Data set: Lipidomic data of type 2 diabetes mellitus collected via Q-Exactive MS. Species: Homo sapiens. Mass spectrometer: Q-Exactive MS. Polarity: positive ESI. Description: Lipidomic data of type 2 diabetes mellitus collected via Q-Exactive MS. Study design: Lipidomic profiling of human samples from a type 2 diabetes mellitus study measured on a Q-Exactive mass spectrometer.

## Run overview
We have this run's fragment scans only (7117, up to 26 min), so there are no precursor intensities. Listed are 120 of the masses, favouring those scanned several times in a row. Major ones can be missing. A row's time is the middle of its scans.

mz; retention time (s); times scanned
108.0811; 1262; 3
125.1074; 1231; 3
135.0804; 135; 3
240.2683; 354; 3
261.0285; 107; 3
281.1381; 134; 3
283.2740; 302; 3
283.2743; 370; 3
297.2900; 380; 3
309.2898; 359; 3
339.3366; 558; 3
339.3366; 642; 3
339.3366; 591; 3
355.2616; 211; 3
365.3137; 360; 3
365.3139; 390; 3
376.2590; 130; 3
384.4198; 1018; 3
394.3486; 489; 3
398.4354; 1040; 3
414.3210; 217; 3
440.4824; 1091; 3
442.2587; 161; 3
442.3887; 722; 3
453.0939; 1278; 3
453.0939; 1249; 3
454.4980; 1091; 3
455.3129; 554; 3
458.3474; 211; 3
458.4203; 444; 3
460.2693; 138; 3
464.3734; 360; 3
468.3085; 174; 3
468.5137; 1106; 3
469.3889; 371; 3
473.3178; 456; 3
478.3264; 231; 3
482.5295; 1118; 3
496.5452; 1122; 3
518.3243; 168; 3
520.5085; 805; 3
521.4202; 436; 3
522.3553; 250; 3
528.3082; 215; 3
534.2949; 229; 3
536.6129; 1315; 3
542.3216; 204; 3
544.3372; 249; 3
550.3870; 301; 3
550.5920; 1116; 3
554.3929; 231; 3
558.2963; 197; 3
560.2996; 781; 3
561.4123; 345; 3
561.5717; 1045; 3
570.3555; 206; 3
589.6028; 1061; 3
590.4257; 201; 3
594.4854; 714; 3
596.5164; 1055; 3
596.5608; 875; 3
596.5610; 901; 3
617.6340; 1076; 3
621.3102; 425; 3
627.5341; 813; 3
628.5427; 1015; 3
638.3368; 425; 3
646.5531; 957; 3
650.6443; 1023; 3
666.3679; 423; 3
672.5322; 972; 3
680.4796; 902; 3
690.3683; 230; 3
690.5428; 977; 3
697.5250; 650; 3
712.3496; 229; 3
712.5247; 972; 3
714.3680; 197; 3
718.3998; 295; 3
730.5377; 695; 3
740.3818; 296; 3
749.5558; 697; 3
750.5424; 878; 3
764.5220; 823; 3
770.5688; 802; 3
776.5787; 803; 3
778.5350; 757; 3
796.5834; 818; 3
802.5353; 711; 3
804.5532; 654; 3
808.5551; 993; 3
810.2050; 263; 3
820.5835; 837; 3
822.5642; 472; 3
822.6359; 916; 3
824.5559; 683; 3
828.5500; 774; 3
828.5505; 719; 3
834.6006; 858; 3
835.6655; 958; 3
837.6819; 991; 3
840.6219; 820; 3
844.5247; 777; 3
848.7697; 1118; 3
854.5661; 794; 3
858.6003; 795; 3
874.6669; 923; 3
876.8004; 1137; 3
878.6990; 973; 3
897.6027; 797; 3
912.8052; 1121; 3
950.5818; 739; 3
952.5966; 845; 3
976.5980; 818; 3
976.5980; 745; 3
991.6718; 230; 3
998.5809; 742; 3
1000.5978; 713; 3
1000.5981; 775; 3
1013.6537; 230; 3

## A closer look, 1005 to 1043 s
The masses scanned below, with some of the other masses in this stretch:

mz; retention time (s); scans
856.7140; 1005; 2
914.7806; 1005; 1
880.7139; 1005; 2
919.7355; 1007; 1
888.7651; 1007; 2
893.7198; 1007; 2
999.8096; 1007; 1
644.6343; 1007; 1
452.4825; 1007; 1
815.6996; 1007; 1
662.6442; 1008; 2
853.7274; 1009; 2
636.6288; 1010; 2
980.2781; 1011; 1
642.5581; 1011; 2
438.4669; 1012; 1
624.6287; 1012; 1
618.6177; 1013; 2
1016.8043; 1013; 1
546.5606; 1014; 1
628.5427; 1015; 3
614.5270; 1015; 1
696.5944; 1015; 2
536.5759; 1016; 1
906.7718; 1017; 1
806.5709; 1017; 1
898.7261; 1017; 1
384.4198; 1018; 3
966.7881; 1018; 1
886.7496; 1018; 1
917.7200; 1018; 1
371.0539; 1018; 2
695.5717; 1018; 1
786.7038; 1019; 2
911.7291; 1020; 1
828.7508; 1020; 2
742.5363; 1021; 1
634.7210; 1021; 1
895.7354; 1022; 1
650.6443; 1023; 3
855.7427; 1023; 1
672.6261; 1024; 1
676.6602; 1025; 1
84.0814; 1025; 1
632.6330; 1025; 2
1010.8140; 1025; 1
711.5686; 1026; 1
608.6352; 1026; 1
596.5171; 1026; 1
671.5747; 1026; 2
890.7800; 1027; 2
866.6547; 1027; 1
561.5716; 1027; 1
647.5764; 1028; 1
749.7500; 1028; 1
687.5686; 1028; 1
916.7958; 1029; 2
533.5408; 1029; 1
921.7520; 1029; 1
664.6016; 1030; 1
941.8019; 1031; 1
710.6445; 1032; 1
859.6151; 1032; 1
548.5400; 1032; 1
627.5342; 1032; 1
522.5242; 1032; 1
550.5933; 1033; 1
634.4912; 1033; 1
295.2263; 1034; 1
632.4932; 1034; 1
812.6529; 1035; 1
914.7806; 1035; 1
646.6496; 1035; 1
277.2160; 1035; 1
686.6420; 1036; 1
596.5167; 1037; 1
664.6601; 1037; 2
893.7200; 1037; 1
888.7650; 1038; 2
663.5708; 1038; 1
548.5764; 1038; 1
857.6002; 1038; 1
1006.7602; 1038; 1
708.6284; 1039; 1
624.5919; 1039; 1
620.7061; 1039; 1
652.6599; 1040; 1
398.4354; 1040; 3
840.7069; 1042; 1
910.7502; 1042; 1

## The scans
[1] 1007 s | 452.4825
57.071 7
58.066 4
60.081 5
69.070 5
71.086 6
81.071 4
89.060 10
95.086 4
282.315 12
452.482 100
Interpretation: Composition C30H62NO+; not identified further.
Peak formulas, by exact mass:
  57.071 = C4H9+
  58.066 = C3H8N+
  60.081 = C3H10N+
  69.070 = C5H9+
  71.086 = C5H11+
  81.071 = C6H9+
  95.086 = C7H11+
  282.315 = C19H40N+ (C11H22O lost)
  452.482 = C30H62NO+ (precursor)

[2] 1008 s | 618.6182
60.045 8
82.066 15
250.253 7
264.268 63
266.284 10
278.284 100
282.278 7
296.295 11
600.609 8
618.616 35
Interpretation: Composition C41H80NO2+; not identified further. Class: Sphingolipids.
Peak formulas, by exact mass:
  60.045 = C2H6NO+
  82.066 = C5H8N+
  250.253 = C17H32N+
  264.268 = C18H34N+
  266.284 = C18H36N+
  278.284 = C19H36N+
  296.295 = C19H38NO+
  600.609 = C41H78NO+ (H2O lost)
  618.616 = C41H80NO2+ (precursor)

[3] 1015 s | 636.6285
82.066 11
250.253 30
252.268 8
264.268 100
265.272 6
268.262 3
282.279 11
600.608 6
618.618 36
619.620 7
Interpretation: Cer 41:1;O2, C41H81NO3, [M+H]+; ceramide by its class-specific fragments.
Peak formulas, by exact mass:
  82.066 = C5H8N+
  282.279 = C18H36NO+
  600.608 = C41H78NO+ (2 H2O lost)

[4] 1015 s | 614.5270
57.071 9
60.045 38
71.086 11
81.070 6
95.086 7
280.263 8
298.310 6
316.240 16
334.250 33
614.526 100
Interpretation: Small ions: 95.086 C7H11+, 81.070 C6H9+, 71.086 C5H11+.

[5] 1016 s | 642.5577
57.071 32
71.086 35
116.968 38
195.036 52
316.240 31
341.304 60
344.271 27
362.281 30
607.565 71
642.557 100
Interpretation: Small ions: 71.086 C5H11+.

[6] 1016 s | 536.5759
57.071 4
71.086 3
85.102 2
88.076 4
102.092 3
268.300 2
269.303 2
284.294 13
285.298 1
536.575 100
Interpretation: Likely formula C36H73NO ([M+H]+, ion C36H74NO+). Class: Fatty Acyls.
Possible structures for C36H73NO [M+H]+ (probability):
  N-octadecyloctadecanamide, CCCCCCCCCCCCCCCCCCNC(=O)CCCCCCCCCCCCCCCCC, p=0.43
  CCCCCCCCCCCCCCCCCCNC(=O)CCCCCCCCCCCCCCC(C)C (in silico), p=0.06
  something else, p=0.51
Peak formulas, by exact mass:
  57.071 = C4H9+
  71.086 = C5H11+
  85.102 = C6H13+
  88.076 = C4H10NO+
  102.092 = C5H12NO+
  268.300 = C18H38N+
  536.575 = C36H74NO+ (precursor)

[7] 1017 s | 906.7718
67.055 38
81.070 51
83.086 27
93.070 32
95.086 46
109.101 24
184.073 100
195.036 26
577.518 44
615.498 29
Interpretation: Small ions: 109.101 C8H13+, 95.086 C7H11+, 93.070 C7H9+, 83.086 C6H11+, 81.070 C6H9+.

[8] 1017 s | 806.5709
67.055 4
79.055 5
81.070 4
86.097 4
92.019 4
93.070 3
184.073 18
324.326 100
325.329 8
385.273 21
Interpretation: Composition C46H81NO8P+; not identified further.

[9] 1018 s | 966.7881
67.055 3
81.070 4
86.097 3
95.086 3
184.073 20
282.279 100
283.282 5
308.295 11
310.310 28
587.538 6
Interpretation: Best ion formula, uncertain: C57H109NO8P+.
Possible structures for C57H108NO8P [M+H]+ (probability):
  CCCCC=CCCCCCCCCCCCCOCC(COP(=O)(O)OCCNC(=O)CCCCCCCCCCCCCCC)OC(=O)CCCCCCCC=CC=CCCCCCC, p=0.16
  something else, p=0.84
Peak formulas, by exact mass:
  184.073 = C5H15NO4P+
  282.279 = C18H36NO+
  308.295 = C20H38NO+
  310.310 = C20H40NO+

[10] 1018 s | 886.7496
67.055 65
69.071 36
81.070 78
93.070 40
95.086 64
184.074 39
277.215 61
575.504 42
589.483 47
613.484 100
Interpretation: Small ions: 95.086 C7H11+, 93.070 C7H9+, 81.070 C6H9+, 69.071 C5H9+, 67.055 C5H7+.

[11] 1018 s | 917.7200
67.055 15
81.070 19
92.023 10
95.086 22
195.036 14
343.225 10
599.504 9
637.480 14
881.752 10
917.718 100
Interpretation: Best ion formula, uncertain: C57H98NaO7+.
Peak formulas, by exact mass:
  67.055 = C5H7+
  81.070 = C6H9+
  95.086 = C7H11+
  343.225 = C20H32NaO3+
  637.480 = C39H66NaO5+
  917.718 = C57H98NaO7+ (precursor)

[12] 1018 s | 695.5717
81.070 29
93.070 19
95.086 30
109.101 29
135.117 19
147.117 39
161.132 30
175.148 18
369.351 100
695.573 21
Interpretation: Small ions: 135.117 C10H15+, 109.101 C8H13+, 95.086 C7H11+, 93.070 C7H9+, 81.070 C6H9+.

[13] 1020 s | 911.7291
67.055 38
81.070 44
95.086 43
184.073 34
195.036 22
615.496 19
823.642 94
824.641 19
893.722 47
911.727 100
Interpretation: Losses from the precursor: H2O to 893.722. Small ions: 95.086 C7H11+, 81.070 C6H9+, 67.055 C5H7+.

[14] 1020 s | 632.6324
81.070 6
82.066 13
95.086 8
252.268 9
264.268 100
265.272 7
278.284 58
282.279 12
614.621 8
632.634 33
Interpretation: Composition C42H82NO2+; not identified further.

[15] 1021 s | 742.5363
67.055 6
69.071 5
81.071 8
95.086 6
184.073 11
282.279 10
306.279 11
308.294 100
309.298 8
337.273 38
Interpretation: Best ion formula, uncertain: C41H77NO8P+.

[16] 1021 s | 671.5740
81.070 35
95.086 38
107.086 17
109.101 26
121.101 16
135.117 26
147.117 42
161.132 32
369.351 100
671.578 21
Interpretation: Best ion formula, uncertain: C47H75O2+.
Peak formulas, by exact mass:
  81.070 = C6H9+
  95.086 = C7H11+
  107.086 = C8H11+
  109.101 = C8H13+
  121.101 = C9H13+
  135.117 = C10H15+
  147.117 = C11H15+
  161.132 = C12H17+
  671.578 = C47H75O2+ (precursor)

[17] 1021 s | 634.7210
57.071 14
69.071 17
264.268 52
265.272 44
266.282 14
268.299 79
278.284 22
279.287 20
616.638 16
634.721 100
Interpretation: Small ions: 69.071 C5H9+.

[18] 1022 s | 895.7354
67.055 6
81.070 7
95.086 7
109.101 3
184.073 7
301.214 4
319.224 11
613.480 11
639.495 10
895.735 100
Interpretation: Small ions: 109.101 C8H13+, 95.086 C7H11+, 81.070 C6H9+, 67.055 C5H7+.

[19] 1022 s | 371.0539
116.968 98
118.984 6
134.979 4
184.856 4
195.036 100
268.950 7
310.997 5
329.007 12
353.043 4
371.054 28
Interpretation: Likely metal adduct ion.

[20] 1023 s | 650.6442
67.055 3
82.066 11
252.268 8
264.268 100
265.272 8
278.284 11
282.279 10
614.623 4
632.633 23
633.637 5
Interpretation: Cer 18:1;O2/24:0, C42H83NO3, [M+H]+; ceramide by its class-specific fragments.
Peak formulas, by exact mass:
  82.066 = C5H8N+

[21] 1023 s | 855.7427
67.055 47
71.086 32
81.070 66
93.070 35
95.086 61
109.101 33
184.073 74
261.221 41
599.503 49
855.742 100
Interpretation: Small ions: 109.101 C8H13+, 95.086 C7H11+, 93.070 C7H9+, 81.070 C6H9+, 71.086 C5H11+.

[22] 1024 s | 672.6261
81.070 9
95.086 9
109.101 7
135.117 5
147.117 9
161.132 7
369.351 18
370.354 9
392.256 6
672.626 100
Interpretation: Comes out with scan 20, and the two masses fit one molecule, C42H83NO3, as [M+H]+ there and [M+Na]+ here. Going by this scan only: Small ions: 135.117 C10H15+, 109.101 C8H13+, 95.086 C7H11+, 81.070 C6H9+.

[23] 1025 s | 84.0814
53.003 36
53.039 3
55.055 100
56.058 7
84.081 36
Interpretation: Best ion formula, uncertain: C5H10N+.
Peak formulas, by exact mass:
  55.055 = C4H7+ (CH3N lost)
  84.081 = C5H10N+ (precursor)

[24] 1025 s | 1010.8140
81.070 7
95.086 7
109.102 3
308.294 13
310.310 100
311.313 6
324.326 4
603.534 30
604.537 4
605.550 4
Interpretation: Best ion formula, uncertain: C59H113NO9P+.

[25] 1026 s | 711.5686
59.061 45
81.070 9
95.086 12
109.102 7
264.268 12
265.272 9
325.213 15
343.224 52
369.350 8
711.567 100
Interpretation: Composition C47H76NaO3+; not identified further. Another ion of the same compound would help confirm this.

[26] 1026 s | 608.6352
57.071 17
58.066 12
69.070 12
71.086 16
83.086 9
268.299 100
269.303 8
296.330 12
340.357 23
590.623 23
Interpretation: Likely formula C40H81NO2 ([M+H]+, ion C40H82NO2+).

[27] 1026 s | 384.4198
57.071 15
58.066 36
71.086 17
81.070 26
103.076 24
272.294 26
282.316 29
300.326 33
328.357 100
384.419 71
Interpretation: Composition C25H54NO+; not identified further.

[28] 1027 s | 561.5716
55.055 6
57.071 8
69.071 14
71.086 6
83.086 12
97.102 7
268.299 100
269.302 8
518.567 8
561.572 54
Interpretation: Best ion formula, uncertain: C37H73N2O+.

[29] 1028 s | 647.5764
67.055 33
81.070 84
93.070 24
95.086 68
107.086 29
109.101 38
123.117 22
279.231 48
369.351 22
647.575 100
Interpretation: Tentatively the lipid CE 18:3 (C45H74O2, [M+H]+).
Peak formulas, by exact mass:
  67.055 = C5H7+
  81.070 = C6H9+
  93.070 = C7H9+
  95.086 = C7H11+
  107.086 = C8H11+
  109.101 = C8H13+
  123.117 = C9H15+
  647.575 = C45H75O2+ (precursor)

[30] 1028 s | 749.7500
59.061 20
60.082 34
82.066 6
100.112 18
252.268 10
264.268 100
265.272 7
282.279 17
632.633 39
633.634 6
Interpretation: Best ion formula, uncertain: C48H97N2O3+.

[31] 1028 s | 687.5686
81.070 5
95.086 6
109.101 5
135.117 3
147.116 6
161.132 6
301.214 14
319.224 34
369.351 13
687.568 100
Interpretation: Best ion formula, uncertain: C45H76NaO3+.
Peak formulas, by exact mass:
  81.070 = C6H9+
  95.086 = C7H11+
  109.101 = C8H13+
  135.117 = C10H15+
  147.116 = C11H15+
  161.132 = C12H17+
  301.214 = C18H30NaO2+
  687.568 = C45H76NaO3+ (precursor)

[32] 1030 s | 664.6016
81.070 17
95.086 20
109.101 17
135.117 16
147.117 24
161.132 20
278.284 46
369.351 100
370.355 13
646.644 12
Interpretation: Elutes with scan 29, and together they fit one molecule, C45H74O2, as [M+H]+ there and [M+NH4]+ here. cholesteryl ester; CE 18:3; C45H74O2; [M+NH4]+. The chain is known only by its carbons and double bonds.
Peak formulas, by exact mass:
  81.070 = C6H9+
  95.086 = C7H11+
  109.101 = C8H13+
  135.117 = C10H15+
  147.117 = C11H15+
  161.132 = C12H17+

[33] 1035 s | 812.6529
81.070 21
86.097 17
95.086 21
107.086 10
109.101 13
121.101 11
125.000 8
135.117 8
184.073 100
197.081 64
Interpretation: Level 4: C47H91NO7P+.
Peak formulas, by exact mass:
  81.070 = C6H9+
  86.097 = C5H12N+
  95.086 = C7H11+
  107.086 = C8H11+
  109.101 = C8H13+
  121.101 = C9H13+
  125.000 = C2H6O4P+
  135.117 = C10H15+
  184.073 = C5H15NO4P+
  197.081 = C10H13O4+

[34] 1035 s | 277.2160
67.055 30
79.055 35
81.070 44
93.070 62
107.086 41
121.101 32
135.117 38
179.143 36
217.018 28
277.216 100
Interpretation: Composition C18H29O2+; not identified further.
Peak formulas, by exact mass:
  67.055 = C5H7+
  79.055 = C6H7+ (C12H22O2 lost)
  81.070 = C6H9+ (C12H20O2 lost)
  93.070 = C7H9+ (C11H20O2 lost)
  107.086 = C8H11+ (C10H18O2 lost)
  121.101 = C9H13+ (C9H16O2 lost)
  135.117 = C10H15+ (C8H14O2 lost)
  179.143 = C12H19O+ (C6H10O lost)
  277.216 = C18H29O2+ (precursor)

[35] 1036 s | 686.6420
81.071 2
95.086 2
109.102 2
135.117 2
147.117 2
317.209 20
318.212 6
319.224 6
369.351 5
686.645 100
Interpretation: Lipid Cer 43:1;O2 (C43H85NO3, [M+Na]+); chains and positions are not fixed. Another ion of the same compound would help confirm this.
Peak formulas, by exact mass:
  81.071 = C6H9+
  95.086 = C7H11+
  109.102 = C8H13+
  135.117 = C10H15+
  147.117 = C11H15+
  686.645 = C43H85NNaO3+ (precursor)

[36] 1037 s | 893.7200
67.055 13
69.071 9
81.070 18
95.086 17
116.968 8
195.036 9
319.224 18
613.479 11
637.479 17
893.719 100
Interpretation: Best ion formula, uncertain: C55H98NaO7+.
Peak formulas, by exact mass:
  67.055 = C5H7+
  69.071 = C5H9+
  81.070 = C6H9+
  95.086 = C7H11+
  319.224 = C18H32NaO3+
  893.719 = C55H98NaO7+ (precursor)

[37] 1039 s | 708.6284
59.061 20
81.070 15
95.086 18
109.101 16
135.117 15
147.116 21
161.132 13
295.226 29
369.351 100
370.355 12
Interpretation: Likely formula C47H78O3 ([M+NH4]+, ion C47H82NO3+).

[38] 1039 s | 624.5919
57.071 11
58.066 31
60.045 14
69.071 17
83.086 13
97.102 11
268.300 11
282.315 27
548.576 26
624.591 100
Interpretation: Composition C39H78NO4+; not identified further.
Peak formulas, by exact mass:
  57.071 = C4H9+
  58.066 = C3H8N+
  60.045 = C2H6NO+
  69.071 = C5H9+
  83.086 = C6H11+
  97.102 = C7H13+
  268.300 = C18H38N+
  548.576 = C37H74NO+ (C2H4O3 lost)
  624.591 = C39H78NO4+ (precursor)

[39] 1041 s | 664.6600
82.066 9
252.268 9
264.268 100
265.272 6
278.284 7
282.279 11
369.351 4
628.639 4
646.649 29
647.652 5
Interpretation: Elutes with scan 35, and the two masses fit one molecule, C43H85NO3, as [M+Na]+ there and [M+H]+ here. Cer 18:1;O2/25:0, C43H85NO3, [M+H]+; ceramide by its class-specific fragments.
Peak formulas, by exact mass:
  82.066 = C5H8N+
  252.268 = C17H34N+
  278.284 = C19H36N+
  282.279 = C18H36NO+
  628.639 = C43H82NO+ (2 H2O lost)

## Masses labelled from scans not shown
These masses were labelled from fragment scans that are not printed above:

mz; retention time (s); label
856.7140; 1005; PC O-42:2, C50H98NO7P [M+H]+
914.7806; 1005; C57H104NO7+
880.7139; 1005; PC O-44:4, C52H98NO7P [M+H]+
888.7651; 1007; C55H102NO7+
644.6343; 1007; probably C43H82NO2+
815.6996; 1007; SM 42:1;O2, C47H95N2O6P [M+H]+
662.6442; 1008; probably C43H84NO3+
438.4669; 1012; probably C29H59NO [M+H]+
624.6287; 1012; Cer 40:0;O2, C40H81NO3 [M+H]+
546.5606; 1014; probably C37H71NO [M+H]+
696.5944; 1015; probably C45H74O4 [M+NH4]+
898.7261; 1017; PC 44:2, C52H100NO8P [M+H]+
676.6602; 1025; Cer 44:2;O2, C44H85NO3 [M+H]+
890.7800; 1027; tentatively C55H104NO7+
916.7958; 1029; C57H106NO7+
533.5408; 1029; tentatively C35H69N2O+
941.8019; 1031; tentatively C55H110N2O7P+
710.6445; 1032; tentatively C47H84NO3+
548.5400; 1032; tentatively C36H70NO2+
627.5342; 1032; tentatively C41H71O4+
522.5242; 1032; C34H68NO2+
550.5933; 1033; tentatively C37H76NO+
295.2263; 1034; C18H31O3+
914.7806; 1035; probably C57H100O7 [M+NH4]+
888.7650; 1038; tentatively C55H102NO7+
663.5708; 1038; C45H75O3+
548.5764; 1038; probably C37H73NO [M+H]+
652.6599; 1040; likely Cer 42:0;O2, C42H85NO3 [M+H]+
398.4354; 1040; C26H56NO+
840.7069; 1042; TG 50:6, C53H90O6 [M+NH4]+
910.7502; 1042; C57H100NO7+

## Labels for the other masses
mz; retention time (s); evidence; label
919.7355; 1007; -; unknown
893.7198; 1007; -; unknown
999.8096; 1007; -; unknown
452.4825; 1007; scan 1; C30H62NO+
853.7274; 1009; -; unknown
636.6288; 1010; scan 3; Cer 41:1;O2, C41H81NO3 [M+H]+
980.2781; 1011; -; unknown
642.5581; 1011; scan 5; unknown
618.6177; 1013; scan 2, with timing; probably [M+H-H2O]+ of the molecule that gives 636.6288 (Cer 41:1;O2)
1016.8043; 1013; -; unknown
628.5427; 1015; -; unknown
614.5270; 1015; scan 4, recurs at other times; unknown (perhaps background, or a peak's tail)
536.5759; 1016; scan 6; probably C36H73NO [M+H]+
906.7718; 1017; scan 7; unknown
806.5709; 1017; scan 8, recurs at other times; probably C46H81NO8P+ (perhaps background, or a peak's tail)
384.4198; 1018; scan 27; probably C25H54NO+
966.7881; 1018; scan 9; tentatively C57H109NO8P+
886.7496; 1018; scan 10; unknown
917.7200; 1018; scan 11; tentatively C57H98NaO7+
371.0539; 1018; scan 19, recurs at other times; probably a metal adduct ion (perhaps background, or a peak's tail)
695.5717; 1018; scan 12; unknown
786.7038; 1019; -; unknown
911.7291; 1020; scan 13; unknown
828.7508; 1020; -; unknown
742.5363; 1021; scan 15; tentatively C41H77NO8P+
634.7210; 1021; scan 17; unknown
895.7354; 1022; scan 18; unknown
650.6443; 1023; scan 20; Cer 18:1;O2/24:0, C42H83NO3 [M+H]+
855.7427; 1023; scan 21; unknown
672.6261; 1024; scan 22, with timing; probably [M+Na]+ of the molecule that gives 650.6443 (Cer 18:1;O2/24:0)
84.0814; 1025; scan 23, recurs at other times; tentatively C5H10N+ (perhaps background, or a peak's tail)
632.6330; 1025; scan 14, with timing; probably [M+H-H2O]+ of the molecule that gives 650.6443 (Cer 18:1;O2/24:0)
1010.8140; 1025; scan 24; tentatively C59H113NO9P+
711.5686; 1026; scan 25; probably C47H76NaO3+
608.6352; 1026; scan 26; probably C40H81NO2 [M+H]+
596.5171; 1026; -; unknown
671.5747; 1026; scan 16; tentatively C47H75O2+
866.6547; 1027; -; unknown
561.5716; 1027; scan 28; tentatively C37H73N2O+
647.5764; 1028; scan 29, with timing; probably [M+H]+ of the molecule that gives 664.6016 (CE 18:3)
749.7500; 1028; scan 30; tentatively C48H97N2O3+
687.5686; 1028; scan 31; tentatively C45H76NaO3+
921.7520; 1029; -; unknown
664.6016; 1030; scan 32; CE 18:3, C45H74O2 [M+NH4]+
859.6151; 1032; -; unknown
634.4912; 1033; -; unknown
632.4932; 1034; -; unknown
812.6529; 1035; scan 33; C47H91NO7P+
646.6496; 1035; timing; probably [M+H-H2O]+ of the molecule that gives 664.6601 (Cer 18:1;O2/25:0)
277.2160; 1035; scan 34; C18H29O2+
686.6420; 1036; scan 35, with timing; probably [M+Na]+ of the molecule that gives 664.6601 (Cer 18:1;O2/25:0)
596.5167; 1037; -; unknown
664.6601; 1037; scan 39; Cer 18:1;O2/25:0, C43H85NO3 [M+H]+
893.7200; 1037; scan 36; tentatively C55H98NaO7+
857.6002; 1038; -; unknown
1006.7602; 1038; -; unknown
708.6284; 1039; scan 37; probably C47H78O3 [M+NH4]+
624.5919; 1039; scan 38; C39H78NO4+
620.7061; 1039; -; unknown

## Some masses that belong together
- At 1010 s, 2 masses probably come from one molecule, Cer 41:1;O2 (C41H81NO3): 636.6288 [M+H]+ and 618.6177 [M+H-H2O]+.
- At 1023 s, 3 masses probably come from one molecule, Cer 18:1;O2/24:0 (C42H83NO3): 650.6443 [M+H]+, 672.6261 [M+Na]+ and 632.6330 [M+H-H2O]+.
- At 1030 s, 2 masses probably come from one molecule, CE 18:3 (C45H74O2): 664.6016 [M+NH4]+ and 647.5764 [M+H]+.
- At 1037 s, 3 masses probably come from one molecule, Cer 18:1;O2/25:0 (C43H85NO3): 664.6601 [M+H]+, 686.6420 [M+Na]+ and 646.6496 [M+H-H2O]+.